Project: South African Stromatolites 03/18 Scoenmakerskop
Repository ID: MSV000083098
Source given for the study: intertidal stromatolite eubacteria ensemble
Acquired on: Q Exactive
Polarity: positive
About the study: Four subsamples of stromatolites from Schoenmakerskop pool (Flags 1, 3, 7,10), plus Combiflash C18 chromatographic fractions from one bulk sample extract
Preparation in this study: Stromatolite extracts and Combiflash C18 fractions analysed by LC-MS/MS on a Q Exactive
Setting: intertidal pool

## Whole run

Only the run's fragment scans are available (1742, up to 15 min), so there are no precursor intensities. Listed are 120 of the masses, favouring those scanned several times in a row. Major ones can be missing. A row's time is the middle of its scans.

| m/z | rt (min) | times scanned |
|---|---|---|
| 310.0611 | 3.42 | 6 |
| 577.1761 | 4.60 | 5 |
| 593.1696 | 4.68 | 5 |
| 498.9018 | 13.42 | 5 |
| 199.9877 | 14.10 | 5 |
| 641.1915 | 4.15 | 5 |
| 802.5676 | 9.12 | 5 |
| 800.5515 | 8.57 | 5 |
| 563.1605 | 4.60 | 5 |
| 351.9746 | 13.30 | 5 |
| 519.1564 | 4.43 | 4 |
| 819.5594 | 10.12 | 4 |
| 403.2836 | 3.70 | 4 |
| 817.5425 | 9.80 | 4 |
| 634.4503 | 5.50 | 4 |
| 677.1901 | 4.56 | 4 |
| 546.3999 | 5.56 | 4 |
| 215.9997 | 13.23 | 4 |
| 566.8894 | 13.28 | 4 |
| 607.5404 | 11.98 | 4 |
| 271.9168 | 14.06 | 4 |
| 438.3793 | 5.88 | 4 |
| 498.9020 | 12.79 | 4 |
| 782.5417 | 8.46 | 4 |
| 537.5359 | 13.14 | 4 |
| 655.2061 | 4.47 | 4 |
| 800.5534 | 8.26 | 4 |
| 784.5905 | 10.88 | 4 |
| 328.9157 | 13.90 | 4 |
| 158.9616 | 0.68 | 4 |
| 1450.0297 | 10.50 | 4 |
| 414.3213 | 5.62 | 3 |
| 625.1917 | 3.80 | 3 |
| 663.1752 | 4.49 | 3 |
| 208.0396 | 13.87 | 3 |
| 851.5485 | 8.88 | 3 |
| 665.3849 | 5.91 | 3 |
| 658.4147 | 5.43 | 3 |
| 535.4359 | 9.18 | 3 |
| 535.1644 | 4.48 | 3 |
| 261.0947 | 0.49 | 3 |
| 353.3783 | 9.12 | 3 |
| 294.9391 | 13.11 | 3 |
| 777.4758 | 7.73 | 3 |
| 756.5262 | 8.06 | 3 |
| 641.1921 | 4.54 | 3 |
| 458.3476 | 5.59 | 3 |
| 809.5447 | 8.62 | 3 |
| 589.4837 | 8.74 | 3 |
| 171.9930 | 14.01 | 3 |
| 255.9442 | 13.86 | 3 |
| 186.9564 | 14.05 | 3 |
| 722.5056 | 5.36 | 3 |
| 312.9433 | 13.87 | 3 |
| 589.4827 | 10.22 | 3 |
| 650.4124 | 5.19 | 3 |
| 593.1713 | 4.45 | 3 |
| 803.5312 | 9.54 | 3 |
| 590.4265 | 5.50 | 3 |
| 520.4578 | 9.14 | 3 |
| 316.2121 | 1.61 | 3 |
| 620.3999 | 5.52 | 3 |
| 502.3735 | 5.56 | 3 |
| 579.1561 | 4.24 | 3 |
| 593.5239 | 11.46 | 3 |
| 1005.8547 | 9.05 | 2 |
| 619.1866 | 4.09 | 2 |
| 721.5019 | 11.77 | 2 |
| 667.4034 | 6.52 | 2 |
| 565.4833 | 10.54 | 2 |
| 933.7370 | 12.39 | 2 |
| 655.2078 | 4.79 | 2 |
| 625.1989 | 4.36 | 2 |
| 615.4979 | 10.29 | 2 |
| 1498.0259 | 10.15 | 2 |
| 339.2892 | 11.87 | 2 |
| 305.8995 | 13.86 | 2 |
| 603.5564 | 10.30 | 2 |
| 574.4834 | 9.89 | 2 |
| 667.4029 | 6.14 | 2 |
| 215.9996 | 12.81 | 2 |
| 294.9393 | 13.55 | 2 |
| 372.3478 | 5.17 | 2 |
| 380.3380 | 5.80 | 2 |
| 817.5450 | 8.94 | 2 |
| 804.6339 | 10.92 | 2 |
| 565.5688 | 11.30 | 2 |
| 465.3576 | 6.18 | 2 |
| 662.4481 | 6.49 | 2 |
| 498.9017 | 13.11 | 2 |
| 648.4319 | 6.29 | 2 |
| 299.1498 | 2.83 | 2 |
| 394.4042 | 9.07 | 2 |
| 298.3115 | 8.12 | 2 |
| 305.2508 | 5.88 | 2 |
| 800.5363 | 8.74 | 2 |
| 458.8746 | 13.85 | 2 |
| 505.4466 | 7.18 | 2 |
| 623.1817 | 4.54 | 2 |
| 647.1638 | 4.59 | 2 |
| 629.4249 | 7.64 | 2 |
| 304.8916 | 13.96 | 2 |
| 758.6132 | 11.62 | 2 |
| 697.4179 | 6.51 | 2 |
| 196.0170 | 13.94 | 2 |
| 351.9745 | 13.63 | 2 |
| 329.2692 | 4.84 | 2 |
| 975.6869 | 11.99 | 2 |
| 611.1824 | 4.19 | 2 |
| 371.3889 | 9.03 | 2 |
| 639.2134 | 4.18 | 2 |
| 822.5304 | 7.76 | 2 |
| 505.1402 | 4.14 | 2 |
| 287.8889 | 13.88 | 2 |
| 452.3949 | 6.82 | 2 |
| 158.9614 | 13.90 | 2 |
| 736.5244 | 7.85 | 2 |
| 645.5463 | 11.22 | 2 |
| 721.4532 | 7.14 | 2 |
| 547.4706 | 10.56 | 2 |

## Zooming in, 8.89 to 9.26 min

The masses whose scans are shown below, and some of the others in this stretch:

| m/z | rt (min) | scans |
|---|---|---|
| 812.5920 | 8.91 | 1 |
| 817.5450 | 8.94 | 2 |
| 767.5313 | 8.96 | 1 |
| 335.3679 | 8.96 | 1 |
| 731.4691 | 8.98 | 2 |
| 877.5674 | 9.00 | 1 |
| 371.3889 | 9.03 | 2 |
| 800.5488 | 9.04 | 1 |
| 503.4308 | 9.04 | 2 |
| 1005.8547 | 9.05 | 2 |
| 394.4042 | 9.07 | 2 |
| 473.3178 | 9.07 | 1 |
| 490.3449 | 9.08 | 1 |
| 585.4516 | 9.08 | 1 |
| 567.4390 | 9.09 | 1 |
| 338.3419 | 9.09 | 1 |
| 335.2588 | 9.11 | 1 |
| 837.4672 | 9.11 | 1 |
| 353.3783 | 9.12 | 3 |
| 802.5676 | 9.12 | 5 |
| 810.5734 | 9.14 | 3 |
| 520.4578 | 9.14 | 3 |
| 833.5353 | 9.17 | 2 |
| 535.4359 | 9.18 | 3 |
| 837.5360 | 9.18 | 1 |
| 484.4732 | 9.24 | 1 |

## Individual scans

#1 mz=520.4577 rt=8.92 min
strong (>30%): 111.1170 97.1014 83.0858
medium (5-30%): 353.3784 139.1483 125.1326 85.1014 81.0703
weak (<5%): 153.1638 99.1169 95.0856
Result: Ion C29H62NO6+, likely [M+NH4]+ of C29H58O6; structure open. Estimated probability 0.94.
Assigned peaks:
  m/z 81.0703 C6H9+
  m/z 83.0858 C6H11+
  m/z 85.1014 C6H13+
  m/z 97.1014 C7H13+
  m/z 111.1170 C8H15+
  m/z 125.1326 C9H17+
  m/z 139.1483 C10H19+
  m/z 153.1638 C11H21+
  m/z 353.3784 C24H49O+ (C5H13NO5 lost)

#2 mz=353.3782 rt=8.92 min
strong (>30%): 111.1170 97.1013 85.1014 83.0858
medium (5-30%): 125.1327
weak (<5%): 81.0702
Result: Composition C24H49O+; not identified further. Estimated probability 0.97. Likely class: Fatty Acyls.
Assigned peaks:
  m/z 81.0702 C6H9+
  m/z 83.0858 C6H11+
  m/z 85.1014 C6H13+
  m/z 97.1013 C7H13+
  m/z 111.1170 C8H15+
  m/z 125.1327 C9H17+

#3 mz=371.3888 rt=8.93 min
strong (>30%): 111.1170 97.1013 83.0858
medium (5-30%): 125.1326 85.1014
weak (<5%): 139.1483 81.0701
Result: Ion C24H51O2+, likely [M+H]+ of C24H50O2; structure open. Estimated probability 0.93. Likely class: Fatty Acyls.
Possible structures for C24H50O2 [M+H]+ (probability):
  0.12 tetracosane-1,14-diol, CCCCCCCCCCC(O)CCCCCCCCCCCCCO
  0.09 tetracosane-1,15-diol, CCCCCCCCCC(O)CCCCCCCCCCCCCCO
  0.08 tetracosane-1,12-diol, CCCCCCCCCCCCC(O)CCCCCCCCCCCO
  0.05 1,24-Tetracosanediol, OCCCCCCCCCCCCCCCCCCCCCCCCO
  0.04 CCCCCCCCCCCC(O)CCCCCCCCCCCCO (in silico)
  0.62 other
Assigned peaks:
  m/z 83.0858 C6H11+
  m/z 85.1014 C6H13+
  m/z 97.1013 C7H13+
  m/z 111.1170 C8H15+
  m/z 125.1326 C9H17+

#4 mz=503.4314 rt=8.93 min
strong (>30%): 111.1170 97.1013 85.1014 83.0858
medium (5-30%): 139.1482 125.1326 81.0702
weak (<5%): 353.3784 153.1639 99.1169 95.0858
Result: Composition C29H59O6+; not identified further. This ion alone may not settle the call. Estimated probability 0.95.
Assigned peaks:
  m/z 81.0702 C6H9+
  m/z 83.0858 C6H11+
  m/z 85.1014 C6H13+
  m/z 97.1013 C7H13+
  m/z 111.1170 C8H15+
  m/z 125.1326 C9H17+
  m/z 139.1482 C10H19+

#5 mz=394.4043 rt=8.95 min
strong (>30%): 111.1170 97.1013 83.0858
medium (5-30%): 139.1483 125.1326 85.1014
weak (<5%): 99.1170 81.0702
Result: Composition C26H52NO+; not identified further. Estimated probability 0.98.
Assigned peaks:
  m/z 81.0702 C6H9+
  m/z 83.0858 C6H11+
  m/z 85.1014 C6H13+
  m/z 97.1013 C7H13+
  m/z 111.1170 C8H15+
  m/z 125.1326 C9H17+
  m/z 139.1483 C10H19+

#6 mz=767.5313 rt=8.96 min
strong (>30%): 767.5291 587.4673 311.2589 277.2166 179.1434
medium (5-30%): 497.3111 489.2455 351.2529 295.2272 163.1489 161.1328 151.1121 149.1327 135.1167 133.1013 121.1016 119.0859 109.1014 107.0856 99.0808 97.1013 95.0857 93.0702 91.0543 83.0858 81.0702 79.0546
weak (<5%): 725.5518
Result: Precursor loses C6H12O6 to 587.4673. Fragments with one fitting formula: 163.1489 C12H19+, 161.1328 C12H17+, 151.1121 C10H15O+, 149.1327 C11H17+, 135.1167 C10H15+, 133.1013 C10H13+, 121.1016 C9H13+, 119.0859 C9H11+, 109.1014 C8H13+, 107.0856 C8H11+, 99.0808 C6H11O+, 97.1013 C7H13+, 95.0857 C7H11+, 93.0702 C7H9+, 91.0543 C7H7+, 83.0858 C6H11+, 81.0702 C6H9+, 79.0546 C6H7+.

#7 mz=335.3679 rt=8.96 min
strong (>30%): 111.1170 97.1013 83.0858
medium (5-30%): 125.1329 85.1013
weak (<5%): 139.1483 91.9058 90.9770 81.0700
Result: Appears at about the same time as scan 3, and together they fit one molecule, C24H50O2, as [M+H]+ there and [M+H-2H2O]+ here. That would make the ion C24H47+.
Assigned peaks:
  m/z 83.0858 C6H11+
  m/z 85.1013 C6H13+
  m/z 97.1013 C7H13+
  m/z 111.1170 C8H15+
  m/z 125.1329 C9H17+
  m/z 139.1483 C10H19+ (C14H28 lost)

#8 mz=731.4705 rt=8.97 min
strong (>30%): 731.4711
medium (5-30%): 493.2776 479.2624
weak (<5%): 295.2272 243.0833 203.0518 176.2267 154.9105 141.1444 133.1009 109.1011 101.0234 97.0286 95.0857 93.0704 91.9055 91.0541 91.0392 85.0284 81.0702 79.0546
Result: Fragments with one fitting formula: 133.1009 C10H13+, 109.1011 C8H13+, 101.0234 C4H5O3+, 97.0286 C5H5O2+, 95.0857 C7H11+, 93.0704 C7H9+, 91.0541 C7H7+, 91.0392 C3H7O3+, 85.0284 C4H5O2+, 81.0702 C6H9+, 79.0546 C6H7+. Candidate ion formulas, none certain: C40H68NaO10+, score 0.14.

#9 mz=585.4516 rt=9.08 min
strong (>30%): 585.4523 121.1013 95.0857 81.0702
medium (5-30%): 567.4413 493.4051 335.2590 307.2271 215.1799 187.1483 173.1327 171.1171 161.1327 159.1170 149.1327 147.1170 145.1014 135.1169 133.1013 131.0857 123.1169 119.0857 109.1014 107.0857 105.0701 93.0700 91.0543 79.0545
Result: Composition C37H61O5+; not identified further. Estimated probability 0.96.
Assigned peaks:
  m/z 79.0545 C6H7+
  m/z 81.0702 C6H9+
  m/z 91.0543 C7H7+
  m/z 93.0700 C7H9+
  m/z 95.0857 C7H11+
  m/z 105.0701 C8H9+
  m/z 107.0857 C8H11+
  m/z 109.1014 C8H13+
  m/z 119.0857 C9H11+
  m/z 121.1013 C9H13+
  m/z 123.1169 C9H15+
  m/z 131.0857 C10H11+
  m/z 133.1013 C10H13+
  m/z 135.1169 C10H15+
  m/z 145.1014 C11H13+
  m/z 147.1170 C11H15+
  m/z 149.1327 C11H17+
  m/z 159.1170 C12H15+
  m/z 161.1327 C12H17+
  m/z 171.1171 C13H15+
  m/z 173.1327 C13H17+
  m/z 187.1483 C14H19+
  m/z 215.1799 C16H23+
  m/z 307.2271 C19H31O3+
  m/z 335.2590 C21H35O3+
  m/z 493.4051 C34H53O2+ (C3H8O3 lost)
  m/z 567.4413 C37H59O4+ (H2O lost)
  m/z 585.4523 precursor

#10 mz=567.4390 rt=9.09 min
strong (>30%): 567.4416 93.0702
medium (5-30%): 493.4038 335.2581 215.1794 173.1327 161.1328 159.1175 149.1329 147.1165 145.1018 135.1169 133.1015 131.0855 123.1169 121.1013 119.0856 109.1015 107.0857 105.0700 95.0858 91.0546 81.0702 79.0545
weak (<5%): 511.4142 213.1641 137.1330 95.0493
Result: Composition C37H59O4+; not identified further. Estimated probability 0.99.
Assigned peaks:
  m/z 79.0545 C6H7+
  m/z 81.0702 C6H9+
  m/z 91.0546 C7H7+
  m/z 93.0702 C7H9+
  m/z 95.0493 C6H7O+
  m/z 95.0858 C7H11+
  m/z 105.0700 C8H9+
  m/z 107.0857 C8H11+
  m/z 109.1015 C8H13+
  m/z 119.0856 C9H11+
  m/z 121.1013 C9H13+
  m/z 123.1169 C9H15+
  m/z 131.0855 C10H11+
  m/z 133.1015 C10H13+
  m/z 135.1169 C10H15+
  m/z 137.1330 C10H17+
  m/z 145.1018 C11H13+
  m/z 147.1165 C11H15+
  m/z 149.1329 C11H17+
  m/z 159.1175 C12H15+
  m/z 161.1328 C12H17+
  m/z 173.1327 C13H17+
  m/z 213.1641 C16H21+
  m/z 215.1794 C16H23+
  m/z 335.2581 C21H35O3+
  m/z 493.4038 C34H53O2+ (C3H6O2 lost)
  m/z 511.4142 C34H55O3+ (C3H4O lost)
  m/z 567.4416 precursor

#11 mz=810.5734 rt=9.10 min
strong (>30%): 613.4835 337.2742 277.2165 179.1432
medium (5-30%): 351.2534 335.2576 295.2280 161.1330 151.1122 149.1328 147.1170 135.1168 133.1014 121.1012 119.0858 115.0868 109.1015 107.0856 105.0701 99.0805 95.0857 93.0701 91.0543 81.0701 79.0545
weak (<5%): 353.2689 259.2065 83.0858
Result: Fragments with one fitting formula: 161.1330 C12H17+, 151.1122 C10H15O+, 149.1328 C11H17+, 147.1170 C11H15+, 135.1168 C10H15+, 133.1014 C10H13+, 121.1012 C9H13+, 119.0858 C9H11+, 115.0868 C5H11N2O+, 109.1015 C8H13+, 107.0856 C8H11+, 105.0701 C8H9+, 99.0805 C6H11O+, 95.0857 C7H11+, 93.0701 C7H9+, 91.0543 C7H7+, 81.0701 C6H9+, 79.0545 C6H7+.

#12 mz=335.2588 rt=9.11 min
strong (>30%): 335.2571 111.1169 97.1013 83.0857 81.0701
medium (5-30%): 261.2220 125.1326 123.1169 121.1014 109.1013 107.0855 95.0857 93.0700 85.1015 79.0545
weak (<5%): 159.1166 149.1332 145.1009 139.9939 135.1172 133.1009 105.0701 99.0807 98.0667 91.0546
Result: Composition C21H35O3+; not identified further. Possibly formed in the source. Estimated probability 1.00.
Assigned peaks:
  m/z 79.0545 C6H7+
  m/z 81.0701 C6H9+
  m/z 83.0857 C6H11+
  m/z 85.1015 C6H13+
  m/z 93.0700 C7H9+
  m/z 95.0857 C7H11+
  m/z 97.1013 C7H13+
  m/z 105.0701 C8H9+
  m/z 107.0855 C8H11+
  m/z 109.1013 C8H13+
  m/z 111.1169 C8H15+
  m/z 121.1014 C9H13+
  m/z 123.1169 C9H15+
  m/z 125.1326 C9H17+
  m/z 135.1172 C10H15+
  m/z 261.2220 C18H29O+ (C3H6O2 lost)
  m/z 335.2571 precursor

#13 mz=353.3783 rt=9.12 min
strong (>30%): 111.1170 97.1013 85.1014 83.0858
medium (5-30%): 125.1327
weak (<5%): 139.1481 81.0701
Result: Composition C24H49O+; not identified further. Estimated probability 0.97. Likely class: Fatty Acyls.
Assigned peaks:
  m/z 81.0701 C6H9+
  m/z 83.0858 C6H11+
  m/z 85.1014 C6H13+
  m/z 97.1013 C7H13+
  m/z 111.1170 C8H15+
  m/z 125.1327 C9H17+

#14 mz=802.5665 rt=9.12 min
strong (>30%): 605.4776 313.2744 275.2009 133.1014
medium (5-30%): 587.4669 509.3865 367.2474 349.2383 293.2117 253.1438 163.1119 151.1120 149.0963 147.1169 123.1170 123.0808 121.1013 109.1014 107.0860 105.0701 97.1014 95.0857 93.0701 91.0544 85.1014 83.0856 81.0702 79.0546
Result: Fragments with one fitting formula: 163.1119 C11H15O+, 151.1120 C10H15O+, 149.0963 C10H13O+, 147.1169 C11H15+, 133.1014 C10H13+, 123.1170 C9H15+, 123.0808 C8H11O+, 121.1013 C9H13+, 109.1014 C8H13+, 107.0860 C8H11+, 105.0701 C8H9+, 97.1014 C7H13+, 95.0857 C7H11+, 93.0701 C7H9+, 91.0544 C7H7+, 85.1014 C6H13+, 83.0856 C6H11+, 81.0702 C6H9+, 79.0546 C6H7+.

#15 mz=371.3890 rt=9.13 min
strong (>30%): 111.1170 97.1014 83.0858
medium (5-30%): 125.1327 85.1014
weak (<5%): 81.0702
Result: Ion C24H51O2+, likely [M+H]+ of C24H50O2; structure open. Estimated probability 0.93. Likely class: Fatty Acyls.
Possible structures for C24H50O2 [M+H]+ (probability):
  0.12 tetracosane-1,14-diol, CCCCCCCCCCC(O)CCCCCCCCCCCCCO
  0.09 tetracosane-1,15-diol, CCCCCCCCCC(O)CCCCCCCCCCCCCCO
  0.08 tetracosane-1,12-diol, CCCCCCCCCCCCC(O)CCCCCCCCCCCO
  0.05 1,24-Tetracosanediol, OCCCCCCCCCCCCCCCCCCCCCCCCO
  0.04 CCCCCCCCCCCC(O)CCCCCCCCCCCCO (in silico)
  0.62 other
Assigned peaks:
  m/z 81.0702 C6H9+
  m/z 83.0858 C6H11+
  m/z 85.1014 C6H13+
  m/z 97.1014 C7H13+
  m/z 111.1170 C8H15+
  m/z 125.1327 C9H17+

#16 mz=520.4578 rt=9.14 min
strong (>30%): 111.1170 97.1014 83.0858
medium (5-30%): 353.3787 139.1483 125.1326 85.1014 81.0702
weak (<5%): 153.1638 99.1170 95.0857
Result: Ion C29H62NO6+, likely [M+NH4]+ of C29H58O6; structure open. Estimated probability 0.94.
Assigned peaks:
  m/z 81.0702 C6H9+
  m/z 83.0858 C6H11+
  m/z 85.1014 C6H13+
  m/z 97.1014 C7H13+
  m/z 99.1170 C7H15+
  m/z 111.1170 C8H15+
  m/z 125.1326 C9H17+
  m/z 139.1483 C10H19+
  m/z 153.1638 C11H21+
  m/z 353.3787 C24H49O+ (C5H13NO5 lost)

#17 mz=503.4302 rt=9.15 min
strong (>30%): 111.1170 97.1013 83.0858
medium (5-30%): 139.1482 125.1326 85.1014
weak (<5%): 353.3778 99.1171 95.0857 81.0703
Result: Composition C29H59O6+; not identified further. This ion alone may not settle the call. Estimated probability 0.91.
Assigned peaks:
  m/z 81.0703 C6H9+
  m/z 83.0858 C6H11+
  m/z 85.1014 C6H13+
  m/z 97.1013 C7H13+
  m/z 111.1170 C8H15+
  m/z 125.1326 C9H17+
  m/z 139.1482 C10H19+

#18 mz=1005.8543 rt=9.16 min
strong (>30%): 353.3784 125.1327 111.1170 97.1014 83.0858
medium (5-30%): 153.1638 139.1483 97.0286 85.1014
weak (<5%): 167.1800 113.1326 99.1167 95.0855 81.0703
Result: Ion C58H117O12+, likely [2M+H]+ of C29H58O6; structure open. This ion alone may not settle the call. Estimated probability 0.80.
Assigned peaks:
  m/z 81.0703 C6H9+
  m/z 83.0858 C6H11+
  m/z 85.1014 C6H13+
  m/z 97.0286 C5H5O2+
  m/z 97.1014 C7H13+
  m/z 99.1167 C7H15+
  m/z 111.1170 C8H15+
  m/z 125.1327 C9H17+
  m/z 139.1483 C10H19+
  m/z 153.1638 C11H21+
  m/z 167.1800 C12H23+
  m/z 353.3784 C24H49O+

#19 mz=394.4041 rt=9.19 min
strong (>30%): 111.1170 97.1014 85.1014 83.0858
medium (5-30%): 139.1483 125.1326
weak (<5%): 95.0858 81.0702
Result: Composition C26H52NO+; not identified further. Estimated probability 0.98.
Assigned peaks:
  m/z 81.0702 C6H9+
  m/z 83.0858 C6H11+
  m/z 85.1014 C6H13+
  m/z 97.1014 C7H13+
  m/z 111.1170 C8H15+
  m/z 125.1326 C9H17+
  m/z 139.1483 C10H19+

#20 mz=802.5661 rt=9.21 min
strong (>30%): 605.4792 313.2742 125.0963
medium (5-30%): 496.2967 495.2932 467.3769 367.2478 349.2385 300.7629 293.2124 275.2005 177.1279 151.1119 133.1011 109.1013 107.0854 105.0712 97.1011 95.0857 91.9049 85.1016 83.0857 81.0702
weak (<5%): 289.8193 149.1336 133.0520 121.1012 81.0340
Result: Fragments with one fitting formula: 151.1119 C10H15O+, 133.1011 C10H13+, 125.0963 C8H13O+, 109.1013 C8H13+, 107.0854 C8H11+, 97.1011 C7H13+, 95.0857 C7H11+, 85.1016 C6H13+, 83.0857 C6H11+, 81.0702 C6H9+.

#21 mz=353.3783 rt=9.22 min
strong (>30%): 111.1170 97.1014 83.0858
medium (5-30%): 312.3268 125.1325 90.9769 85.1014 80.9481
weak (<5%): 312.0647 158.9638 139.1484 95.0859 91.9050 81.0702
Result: Composition C24H49O+; not identified further. Estimated probability 0.97. Likely class: Fatty Acyls.
Assigned peaks:
  m/z 81.0702 C6H9+
  m/z 83.0858 C6H11+
  m/z 85.1014 C6H13+
  m/z 97.1014 C7H13+
  m/z 111.1170 C8H15+
  m/z 125.1325 C9H17+

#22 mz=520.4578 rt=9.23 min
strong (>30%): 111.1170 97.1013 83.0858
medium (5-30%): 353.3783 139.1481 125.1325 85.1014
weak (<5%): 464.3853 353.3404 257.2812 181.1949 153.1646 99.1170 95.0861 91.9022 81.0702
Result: Ion C29H62NO6+, likely [M+NH4]+ of C29H58O6; structure open. Estimated probability 0.94.
Assigned peaks:
  m/z 81.0702 C6H9+
  m/z 83.0858 C6H11+
  m/z 85.1014 C6H13+
  m/z 95.0861 C7H11+
  m/z 97.1013 C7H13+
  m/z 99.1170 C7H15+
  m/z 111.1170 C8H15+
  m/z 125.1325 C9H17+
  m/z 139.1481 C10H19+
  m/z 153.1646 C11H21+
  m/z 353.3783 C24H49O+ (C5H13NO5 lost)

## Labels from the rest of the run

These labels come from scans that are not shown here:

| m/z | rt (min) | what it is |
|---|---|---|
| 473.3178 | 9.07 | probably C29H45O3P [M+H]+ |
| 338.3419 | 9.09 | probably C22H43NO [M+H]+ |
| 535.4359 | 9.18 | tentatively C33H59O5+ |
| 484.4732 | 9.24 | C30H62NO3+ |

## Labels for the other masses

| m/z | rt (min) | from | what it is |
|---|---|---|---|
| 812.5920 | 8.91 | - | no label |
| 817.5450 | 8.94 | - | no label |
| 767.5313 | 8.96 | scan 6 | no label |
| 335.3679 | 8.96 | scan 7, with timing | probably [M+H-2H2O]+ of the molecule that gives 371.3889 (C24H50O2) |
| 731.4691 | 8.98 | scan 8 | no label |
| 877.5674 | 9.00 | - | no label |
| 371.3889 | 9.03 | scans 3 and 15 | probably C24H50O2 [M+H]+ |
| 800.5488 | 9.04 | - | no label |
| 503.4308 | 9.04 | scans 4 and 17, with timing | probably [M+H]+ of the molecule that gives 1005.8547 (C29H58O6) |
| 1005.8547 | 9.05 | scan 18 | probably C29H58O6 [2M+H]+ |
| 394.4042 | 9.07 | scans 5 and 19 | C26H52NO+ |
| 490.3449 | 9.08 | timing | probably [M+NH4]+ of the molecule that gives 473.3178 (C29H45O3P) |
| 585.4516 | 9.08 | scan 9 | C37H61O5+ |
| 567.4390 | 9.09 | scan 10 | C37H59O4+ |
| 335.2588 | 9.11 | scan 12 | C21H35O3+ |
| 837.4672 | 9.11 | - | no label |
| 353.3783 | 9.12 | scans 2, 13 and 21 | C24H49O+ |
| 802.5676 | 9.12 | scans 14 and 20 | no label |
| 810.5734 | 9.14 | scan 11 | no label |
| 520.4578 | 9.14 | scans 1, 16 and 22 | probably C29H58O6 [M+NH4]+ |
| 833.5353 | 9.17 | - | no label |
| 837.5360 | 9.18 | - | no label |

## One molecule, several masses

- At 9.03 min, 2 masses probably come from one molecule, C24H50O2: 371.3889 [M+H]+ and 335.3679 [M+H-2H2O]+.
- At 9.05 min, 2 masses probably come from one molecule, C29H58O6: 1005.8547 [2M+H]+ and 503.4308 [M+H]+.
- At 9.07 min, 2 masses probably come from one molecule, C29H45O3P: 473.3178 [M+H]+ and 490.3449 [M+NH4]+.